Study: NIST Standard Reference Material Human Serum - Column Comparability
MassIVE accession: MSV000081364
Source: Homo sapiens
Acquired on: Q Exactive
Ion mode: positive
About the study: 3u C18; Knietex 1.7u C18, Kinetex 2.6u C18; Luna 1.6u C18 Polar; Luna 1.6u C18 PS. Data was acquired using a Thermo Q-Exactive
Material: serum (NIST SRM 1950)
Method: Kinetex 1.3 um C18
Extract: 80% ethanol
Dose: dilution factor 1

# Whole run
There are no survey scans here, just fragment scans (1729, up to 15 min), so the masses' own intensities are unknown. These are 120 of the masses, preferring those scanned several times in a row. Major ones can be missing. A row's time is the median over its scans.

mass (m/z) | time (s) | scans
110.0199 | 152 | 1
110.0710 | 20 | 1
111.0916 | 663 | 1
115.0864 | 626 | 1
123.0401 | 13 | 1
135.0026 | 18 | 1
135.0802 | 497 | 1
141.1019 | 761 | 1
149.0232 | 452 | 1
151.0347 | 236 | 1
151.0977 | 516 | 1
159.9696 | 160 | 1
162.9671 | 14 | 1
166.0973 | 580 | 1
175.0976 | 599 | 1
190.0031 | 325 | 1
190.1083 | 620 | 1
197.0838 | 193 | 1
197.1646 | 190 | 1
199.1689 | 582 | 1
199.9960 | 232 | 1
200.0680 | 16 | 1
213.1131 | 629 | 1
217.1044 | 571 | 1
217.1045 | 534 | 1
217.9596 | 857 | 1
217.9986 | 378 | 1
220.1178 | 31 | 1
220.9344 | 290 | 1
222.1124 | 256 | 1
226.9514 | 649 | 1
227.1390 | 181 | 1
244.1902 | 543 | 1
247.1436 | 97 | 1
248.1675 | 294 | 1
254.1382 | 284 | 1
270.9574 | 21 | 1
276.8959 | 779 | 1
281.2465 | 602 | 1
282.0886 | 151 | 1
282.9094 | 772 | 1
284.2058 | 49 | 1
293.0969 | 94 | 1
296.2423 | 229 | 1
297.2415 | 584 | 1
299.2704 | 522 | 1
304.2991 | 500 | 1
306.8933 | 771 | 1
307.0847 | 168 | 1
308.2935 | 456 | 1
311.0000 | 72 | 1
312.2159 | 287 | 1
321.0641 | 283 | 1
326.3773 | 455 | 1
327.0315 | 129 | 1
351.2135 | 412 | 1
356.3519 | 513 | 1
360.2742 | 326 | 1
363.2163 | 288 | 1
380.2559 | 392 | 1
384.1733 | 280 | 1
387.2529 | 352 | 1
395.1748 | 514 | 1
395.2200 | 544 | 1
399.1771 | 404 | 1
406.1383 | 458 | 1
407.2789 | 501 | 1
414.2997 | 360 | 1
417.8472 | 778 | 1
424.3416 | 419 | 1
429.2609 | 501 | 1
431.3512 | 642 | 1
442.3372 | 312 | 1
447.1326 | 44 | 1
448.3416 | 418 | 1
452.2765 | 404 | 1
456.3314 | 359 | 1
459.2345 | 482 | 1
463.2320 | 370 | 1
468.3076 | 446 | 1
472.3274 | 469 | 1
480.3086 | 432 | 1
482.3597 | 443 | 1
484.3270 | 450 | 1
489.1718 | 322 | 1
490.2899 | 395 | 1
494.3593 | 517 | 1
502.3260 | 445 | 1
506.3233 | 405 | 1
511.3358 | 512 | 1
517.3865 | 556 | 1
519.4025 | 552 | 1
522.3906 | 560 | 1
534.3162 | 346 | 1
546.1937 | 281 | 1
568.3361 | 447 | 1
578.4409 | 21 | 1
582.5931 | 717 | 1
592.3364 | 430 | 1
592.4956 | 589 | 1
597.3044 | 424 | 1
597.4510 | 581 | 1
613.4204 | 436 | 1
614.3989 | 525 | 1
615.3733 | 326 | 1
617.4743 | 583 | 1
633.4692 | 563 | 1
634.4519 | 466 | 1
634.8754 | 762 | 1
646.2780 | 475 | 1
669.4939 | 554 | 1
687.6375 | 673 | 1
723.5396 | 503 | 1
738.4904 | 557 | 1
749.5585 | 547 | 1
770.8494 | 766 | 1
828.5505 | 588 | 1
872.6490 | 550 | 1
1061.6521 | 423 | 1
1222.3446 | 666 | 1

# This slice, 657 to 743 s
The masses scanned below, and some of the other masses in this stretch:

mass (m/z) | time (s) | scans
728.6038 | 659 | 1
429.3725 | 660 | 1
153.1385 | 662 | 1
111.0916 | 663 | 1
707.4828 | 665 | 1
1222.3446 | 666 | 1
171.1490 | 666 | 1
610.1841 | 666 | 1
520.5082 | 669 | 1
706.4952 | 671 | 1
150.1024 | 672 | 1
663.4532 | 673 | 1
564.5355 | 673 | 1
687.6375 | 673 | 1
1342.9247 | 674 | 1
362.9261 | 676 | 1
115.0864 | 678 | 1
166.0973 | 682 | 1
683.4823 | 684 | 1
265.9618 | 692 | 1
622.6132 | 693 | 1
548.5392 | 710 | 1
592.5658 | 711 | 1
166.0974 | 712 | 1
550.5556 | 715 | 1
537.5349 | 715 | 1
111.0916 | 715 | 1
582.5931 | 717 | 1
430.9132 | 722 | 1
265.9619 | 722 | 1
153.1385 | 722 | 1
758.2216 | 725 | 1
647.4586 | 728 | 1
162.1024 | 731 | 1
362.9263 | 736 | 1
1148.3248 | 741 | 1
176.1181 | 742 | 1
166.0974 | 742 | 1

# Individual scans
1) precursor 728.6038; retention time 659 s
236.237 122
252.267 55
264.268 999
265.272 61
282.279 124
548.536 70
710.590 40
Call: The fragments point to hexosylceramide: HexCer 18:1;O2/18:0, C42H81NO8, [M+H]+.
Annotated peaks:
- 710.590 = C42H80NO7+
- 282.279 = C18H36NO+
- 264.268 = C18H34N+
- 236.237 = C16H30N+

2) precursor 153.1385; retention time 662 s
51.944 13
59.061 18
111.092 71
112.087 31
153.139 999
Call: Composition C9H17N2+; not identified further.
Annotated peaks:
- 153.139 = C9H17N2+ (precursor)
- 111.092 = C6H11N2+
- 59.061 = C2H7N2+

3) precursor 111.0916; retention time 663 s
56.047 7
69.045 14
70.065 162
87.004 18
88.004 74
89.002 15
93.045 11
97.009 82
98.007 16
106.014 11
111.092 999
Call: Composition C6H11N2+; not identified further. Possibly formed in the source.

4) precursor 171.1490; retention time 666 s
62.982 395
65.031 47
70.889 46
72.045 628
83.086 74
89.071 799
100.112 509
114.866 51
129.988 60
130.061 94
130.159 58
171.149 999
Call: Likely formula C9H18N2O ([M+H]+, ion C9H19N2O+).
Annotated peaks:
- 171.149 = C9H19N2O+ (precursor)
- 100.112 = C6H14N+
- 89.071 = C3H9N2O+
- 83.086 = C6H11+
- 72.045 = C3H6NO+

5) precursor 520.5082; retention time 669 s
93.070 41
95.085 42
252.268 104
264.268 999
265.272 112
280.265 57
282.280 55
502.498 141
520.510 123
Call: Level 3: Cer 18:1;O2/16:0 | C34H67NO3 | [M+H-H2O]+.
Annotated peaks:
- 520.510 = C34H66NO2+ (precursor)
- 502.498 = C34H64NO+
- 282.280 = C18H36NO+
- 264.268 = C18H34N+
- 252.268 = C17H34N+
- 95.085 = C7H11+
- 93.070 = C7H9+

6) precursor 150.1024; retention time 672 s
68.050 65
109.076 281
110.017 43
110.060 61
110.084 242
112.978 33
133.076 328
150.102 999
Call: Composition C8H12N3+; not identified further.
Annotated peaks:
- 150.102 = C8H12N3+ (precursor)
- 133.076 = C8H9N2+
- 109.076 = C6H9N2+
- 68.050 = C4H6N+

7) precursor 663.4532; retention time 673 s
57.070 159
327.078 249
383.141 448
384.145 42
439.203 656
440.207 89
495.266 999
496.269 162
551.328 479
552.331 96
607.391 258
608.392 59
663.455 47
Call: Putatively Tris(2,4-di-tert-butylphenyl)phosphate (C42H63O4P, [M+H]+): CC(C)(C)c1ccc(OP(=O)(Oc2ccc(C(C)(C)C)cc2C(C)(C)C)Oc2ccc(C(C)(C)C)cc2C(C)(C)C)c(C(C)(C)C)c1. Belongs to Organic acids and derivatives / Organic phosphoric acids and derivatives.
Annotated peaks:
- 663.455 = C42H64O4P+ (precursor)
- 607.391 = C38H56O4P+
- 551.328 = C34H48O4P+
- 495.266 = C30H40O4P+
- 439.203 = C26H32O4P+
- 383.141 = C22H24O4P+
- 327.078 = C18H16O4P+

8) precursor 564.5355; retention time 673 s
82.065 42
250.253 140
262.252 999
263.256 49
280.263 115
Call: Tentatively the lipid Cer 36:2;O2 (C36H69NO3, [M+H]+).
Annotated peaks:
- 280.263 = C18H34NO+
- 262.252 = C18H32N+
- 250.253 = C17H32N+
- 82.065 = C5H8N+

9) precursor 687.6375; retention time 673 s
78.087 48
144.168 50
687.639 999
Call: Composition C42H84N2NaO3+; not identified further. This ion alone may not settle the call.

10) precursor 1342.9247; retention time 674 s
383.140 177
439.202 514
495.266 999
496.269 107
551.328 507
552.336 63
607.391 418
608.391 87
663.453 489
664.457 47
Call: Comes out with scan 7, and together they fit one molecule, C42H63O4P, as [M+H]+ there and [2M+NH4]+ here. [2M+NH4]+ of C42H63O4P, probably Tris(2,4-di-tert-butylphenyl)phosphate, CC(C)(C)c1ccc(OP(=O)(Oc2ccc(C(C)(C)C)cc2C(C)(C)C)Oc2ccc(C(C)(C)C)cc2C(C)(C)C)c(C(C)(C)C)c1. Likely class: Organic phosphoric acids and derivatives. This ion alone may not settle the call.
Annotated peaks:
- 383.140 = C22H24O4P+

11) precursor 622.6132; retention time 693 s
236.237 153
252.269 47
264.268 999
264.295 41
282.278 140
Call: The fragments point to ceramide: Cer 18:1;O2/22:0, C40H79NO3, [M+H]+.
Annotated peaks:
- 282.278 = C18H36NO+
- 264.268 = C18H34N+
- 252.269 = C17H34N+
- 236.237 = C16H30N+

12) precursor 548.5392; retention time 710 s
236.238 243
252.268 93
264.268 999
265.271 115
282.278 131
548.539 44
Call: The fragments point to ceramide: Cer 18:1;O2/18:0, C36H71NO3, [M+H-H2O]+. Double-bond positions are not determined.
Annotated peaks:
- 548.539 = C36H70NO2+ (precursor)
- 282.278 = C18H36NO+
- 264.268 = C18H34N+
- 252.268 = C17H34N+
- 236.238 = C16H30N+

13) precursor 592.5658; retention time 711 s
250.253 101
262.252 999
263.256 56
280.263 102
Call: Likely the lipid Cer 38:2;O2 (C38H73NO3, [M+H]+).
Annotated peaks:
- 280.263 = C18H34NO+
- 262.252 = C18H32N+
- 250.253 = C17H32N+

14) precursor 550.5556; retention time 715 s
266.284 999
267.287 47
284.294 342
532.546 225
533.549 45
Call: Composition C36H72NO2+; not identified further.
Annotated peaks:
- 532.546 = C36H70NO+
- 284.294 = C18H38NO+
- 266.284 = C18H36N+

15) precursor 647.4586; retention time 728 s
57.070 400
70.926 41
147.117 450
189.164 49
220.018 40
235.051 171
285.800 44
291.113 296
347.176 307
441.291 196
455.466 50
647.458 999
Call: Likely formula C42H63O3P ([M+H]+, ion C42H64O3P+). Likely class: Benzene and substituted derivatives.
Annotated peaks:
- 647.458 = C42H64O3P+ (precursor)
- 347.176 = C20H28O3P+
- 235.051 = C12H12O3P+
- 189.164 = C14H21+
- 147.117 = C11H15+
- 57.070 = C4H9+

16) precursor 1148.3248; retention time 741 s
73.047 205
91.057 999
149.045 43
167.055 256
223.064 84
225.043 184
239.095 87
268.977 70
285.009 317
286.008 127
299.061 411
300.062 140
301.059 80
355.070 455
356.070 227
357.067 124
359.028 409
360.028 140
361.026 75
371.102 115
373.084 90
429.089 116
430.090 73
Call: Likely siloxane background ion.

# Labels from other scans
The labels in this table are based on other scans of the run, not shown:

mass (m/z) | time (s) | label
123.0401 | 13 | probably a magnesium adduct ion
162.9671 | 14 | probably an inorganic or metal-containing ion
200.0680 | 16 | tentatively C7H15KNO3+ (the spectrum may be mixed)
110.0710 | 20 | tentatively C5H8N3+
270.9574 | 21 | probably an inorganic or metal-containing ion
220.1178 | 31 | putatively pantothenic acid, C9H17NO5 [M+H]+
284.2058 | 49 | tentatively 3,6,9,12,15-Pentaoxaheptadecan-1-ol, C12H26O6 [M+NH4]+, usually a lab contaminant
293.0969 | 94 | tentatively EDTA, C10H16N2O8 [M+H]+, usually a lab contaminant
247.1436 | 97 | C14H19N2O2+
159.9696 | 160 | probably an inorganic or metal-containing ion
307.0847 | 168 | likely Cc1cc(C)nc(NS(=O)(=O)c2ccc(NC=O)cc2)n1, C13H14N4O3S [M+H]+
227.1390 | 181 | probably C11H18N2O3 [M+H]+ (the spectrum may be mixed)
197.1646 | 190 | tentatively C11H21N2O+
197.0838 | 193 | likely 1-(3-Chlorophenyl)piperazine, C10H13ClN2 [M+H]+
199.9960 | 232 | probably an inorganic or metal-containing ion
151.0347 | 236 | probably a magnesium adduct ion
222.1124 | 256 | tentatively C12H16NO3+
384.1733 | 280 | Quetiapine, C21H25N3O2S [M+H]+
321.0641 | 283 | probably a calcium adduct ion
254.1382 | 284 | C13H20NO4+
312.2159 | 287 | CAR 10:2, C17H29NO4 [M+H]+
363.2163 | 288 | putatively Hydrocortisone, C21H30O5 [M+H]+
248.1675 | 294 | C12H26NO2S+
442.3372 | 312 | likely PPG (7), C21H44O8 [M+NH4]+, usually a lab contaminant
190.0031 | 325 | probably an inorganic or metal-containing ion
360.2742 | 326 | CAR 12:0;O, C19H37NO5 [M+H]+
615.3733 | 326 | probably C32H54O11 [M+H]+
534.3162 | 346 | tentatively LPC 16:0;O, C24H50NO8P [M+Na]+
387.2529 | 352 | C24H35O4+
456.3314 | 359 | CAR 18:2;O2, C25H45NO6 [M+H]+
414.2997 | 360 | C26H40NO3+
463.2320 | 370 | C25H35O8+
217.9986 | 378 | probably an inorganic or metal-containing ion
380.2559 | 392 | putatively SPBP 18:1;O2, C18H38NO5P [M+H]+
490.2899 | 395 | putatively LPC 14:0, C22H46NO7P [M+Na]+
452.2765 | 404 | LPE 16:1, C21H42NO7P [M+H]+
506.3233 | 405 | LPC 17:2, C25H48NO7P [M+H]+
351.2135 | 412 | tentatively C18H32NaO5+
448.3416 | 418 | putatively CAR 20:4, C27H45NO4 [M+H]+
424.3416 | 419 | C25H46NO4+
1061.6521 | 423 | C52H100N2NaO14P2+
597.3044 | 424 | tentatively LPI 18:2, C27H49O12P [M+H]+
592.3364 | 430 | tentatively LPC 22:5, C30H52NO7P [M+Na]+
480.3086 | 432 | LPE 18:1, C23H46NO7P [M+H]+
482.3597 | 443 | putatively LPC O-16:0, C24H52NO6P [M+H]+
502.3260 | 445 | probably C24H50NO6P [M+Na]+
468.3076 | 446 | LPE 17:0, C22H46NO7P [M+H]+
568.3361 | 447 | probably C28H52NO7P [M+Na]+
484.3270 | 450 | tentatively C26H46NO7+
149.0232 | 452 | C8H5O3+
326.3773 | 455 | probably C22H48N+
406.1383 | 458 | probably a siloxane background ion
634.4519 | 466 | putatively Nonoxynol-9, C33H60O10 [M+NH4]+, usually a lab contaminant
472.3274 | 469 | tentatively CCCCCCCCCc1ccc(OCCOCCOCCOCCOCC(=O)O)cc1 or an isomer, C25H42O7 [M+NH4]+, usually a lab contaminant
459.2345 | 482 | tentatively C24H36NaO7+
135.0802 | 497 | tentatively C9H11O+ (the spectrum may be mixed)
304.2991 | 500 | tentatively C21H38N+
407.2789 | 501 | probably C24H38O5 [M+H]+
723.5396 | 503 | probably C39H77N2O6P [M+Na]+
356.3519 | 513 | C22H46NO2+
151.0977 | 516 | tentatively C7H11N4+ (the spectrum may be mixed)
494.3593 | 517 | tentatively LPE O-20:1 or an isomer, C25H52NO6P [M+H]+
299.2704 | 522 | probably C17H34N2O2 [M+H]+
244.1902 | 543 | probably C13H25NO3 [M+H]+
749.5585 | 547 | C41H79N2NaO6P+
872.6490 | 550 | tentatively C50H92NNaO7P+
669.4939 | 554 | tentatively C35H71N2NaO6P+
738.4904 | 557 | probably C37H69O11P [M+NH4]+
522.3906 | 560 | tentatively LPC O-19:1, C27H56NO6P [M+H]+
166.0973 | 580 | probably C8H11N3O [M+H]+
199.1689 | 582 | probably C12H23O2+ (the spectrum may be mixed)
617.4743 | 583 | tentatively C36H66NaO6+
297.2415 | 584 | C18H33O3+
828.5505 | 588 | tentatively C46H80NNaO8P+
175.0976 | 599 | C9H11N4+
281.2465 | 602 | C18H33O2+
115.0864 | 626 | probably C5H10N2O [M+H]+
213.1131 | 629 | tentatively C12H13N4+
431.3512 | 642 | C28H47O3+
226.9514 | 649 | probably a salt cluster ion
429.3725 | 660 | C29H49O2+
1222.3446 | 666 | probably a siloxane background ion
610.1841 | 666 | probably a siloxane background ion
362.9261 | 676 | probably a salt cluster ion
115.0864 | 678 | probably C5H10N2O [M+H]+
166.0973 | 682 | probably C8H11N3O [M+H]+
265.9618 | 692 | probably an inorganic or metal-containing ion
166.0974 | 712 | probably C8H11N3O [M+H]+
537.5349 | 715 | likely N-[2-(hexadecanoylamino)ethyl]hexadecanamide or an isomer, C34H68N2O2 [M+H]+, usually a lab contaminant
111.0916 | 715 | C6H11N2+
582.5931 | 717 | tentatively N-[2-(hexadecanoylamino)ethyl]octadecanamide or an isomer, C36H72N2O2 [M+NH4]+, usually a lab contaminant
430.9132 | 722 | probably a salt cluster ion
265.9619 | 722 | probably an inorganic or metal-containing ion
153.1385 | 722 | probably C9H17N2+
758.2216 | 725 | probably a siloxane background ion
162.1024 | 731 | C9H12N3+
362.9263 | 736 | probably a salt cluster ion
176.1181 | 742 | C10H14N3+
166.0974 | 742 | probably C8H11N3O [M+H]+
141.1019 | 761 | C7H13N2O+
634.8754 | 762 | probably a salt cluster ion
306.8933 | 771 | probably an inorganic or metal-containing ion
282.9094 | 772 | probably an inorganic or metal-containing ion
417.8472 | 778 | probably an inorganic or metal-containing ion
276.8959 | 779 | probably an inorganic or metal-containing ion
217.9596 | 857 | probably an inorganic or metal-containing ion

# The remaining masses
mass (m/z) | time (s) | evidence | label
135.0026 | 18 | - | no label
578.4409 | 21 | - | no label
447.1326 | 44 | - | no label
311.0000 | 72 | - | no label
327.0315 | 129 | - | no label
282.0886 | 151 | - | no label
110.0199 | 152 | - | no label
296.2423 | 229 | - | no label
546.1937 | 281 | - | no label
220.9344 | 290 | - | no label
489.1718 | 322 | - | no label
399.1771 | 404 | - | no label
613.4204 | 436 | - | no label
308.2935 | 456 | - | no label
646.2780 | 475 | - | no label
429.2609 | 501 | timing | probably [M+Na]+ of the molecule that gives 407.2789 (C24H38O5)
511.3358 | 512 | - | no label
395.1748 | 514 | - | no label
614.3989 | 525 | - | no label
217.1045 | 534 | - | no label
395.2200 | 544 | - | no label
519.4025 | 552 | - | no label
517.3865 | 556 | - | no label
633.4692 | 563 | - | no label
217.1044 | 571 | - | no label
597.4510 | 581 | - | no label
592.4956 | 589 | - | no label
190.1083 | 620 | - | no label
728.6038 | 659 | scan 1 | HexCer 18:1;O2/18:0, C42H81NO8 [M+H]+
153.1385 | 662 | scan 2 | C9H17N2+
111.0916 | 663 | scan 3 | probably C6H11N2+
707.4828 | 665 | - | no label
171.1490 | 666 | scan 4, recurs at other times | probably C9H18N2O [M+H]+ (perhaps background, or a peak's tail)
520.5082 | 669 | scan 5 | Cer 18:1;O2/16:0, C34H67NO3 [M+H-H2O]+
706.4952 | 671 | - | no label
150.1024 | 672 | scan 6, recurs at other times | C8H12N3+ (perhaps background, or a peak's tail)
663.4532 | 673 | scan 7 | putatively Tris(2,4-di-tert-butylphenyl)phosphate, C42H63O4P [M+H]+, usually a lab contaminant
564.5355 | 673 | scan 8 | tentatively Cer 36:2;O2, C36H69NO3 [M+H]+
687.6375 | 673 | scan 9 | probably C42H84N2NaO3+
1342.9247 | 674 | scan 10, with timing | probably [2M+NH4]+ of the molecule that gives 663.4532 (putatively Tris(2,4-di-tert-butylphenyl)phosphate), usually a lab contaminant
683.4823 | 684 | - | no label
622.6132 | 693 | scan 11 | Cer 18:1;O2/22:0, C40H79NO3 [M+H]+
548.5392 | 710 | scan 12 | Cer 18:1;O2/18:0, C36H71NO3 [M+H-H2O]+
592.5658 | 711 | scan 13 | likely Cer 38:2;O2, C38H73NO3 [M+H]+
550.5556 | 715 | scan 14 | C36H72NO2+
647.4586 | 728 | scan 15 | probably C42H63O3P [M+H]+
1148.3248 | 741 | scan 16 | probably a siloxane background ion
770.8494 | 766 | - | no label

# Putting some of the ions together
- At 501 s, 2 masses probably come from one molecule, C24H38O5: 407.2789 [M+H]+ and 429.2609 [M+Na]+.
- At 673 s, 2 masses probably come from one molecule, putatively Tris(2,4-di-tert-butylphenyl)phosphate (C42H63O4P), usually a lab contaminant: 663.4532 [M+H]+ and 1342.9247 [2M+NH4]+.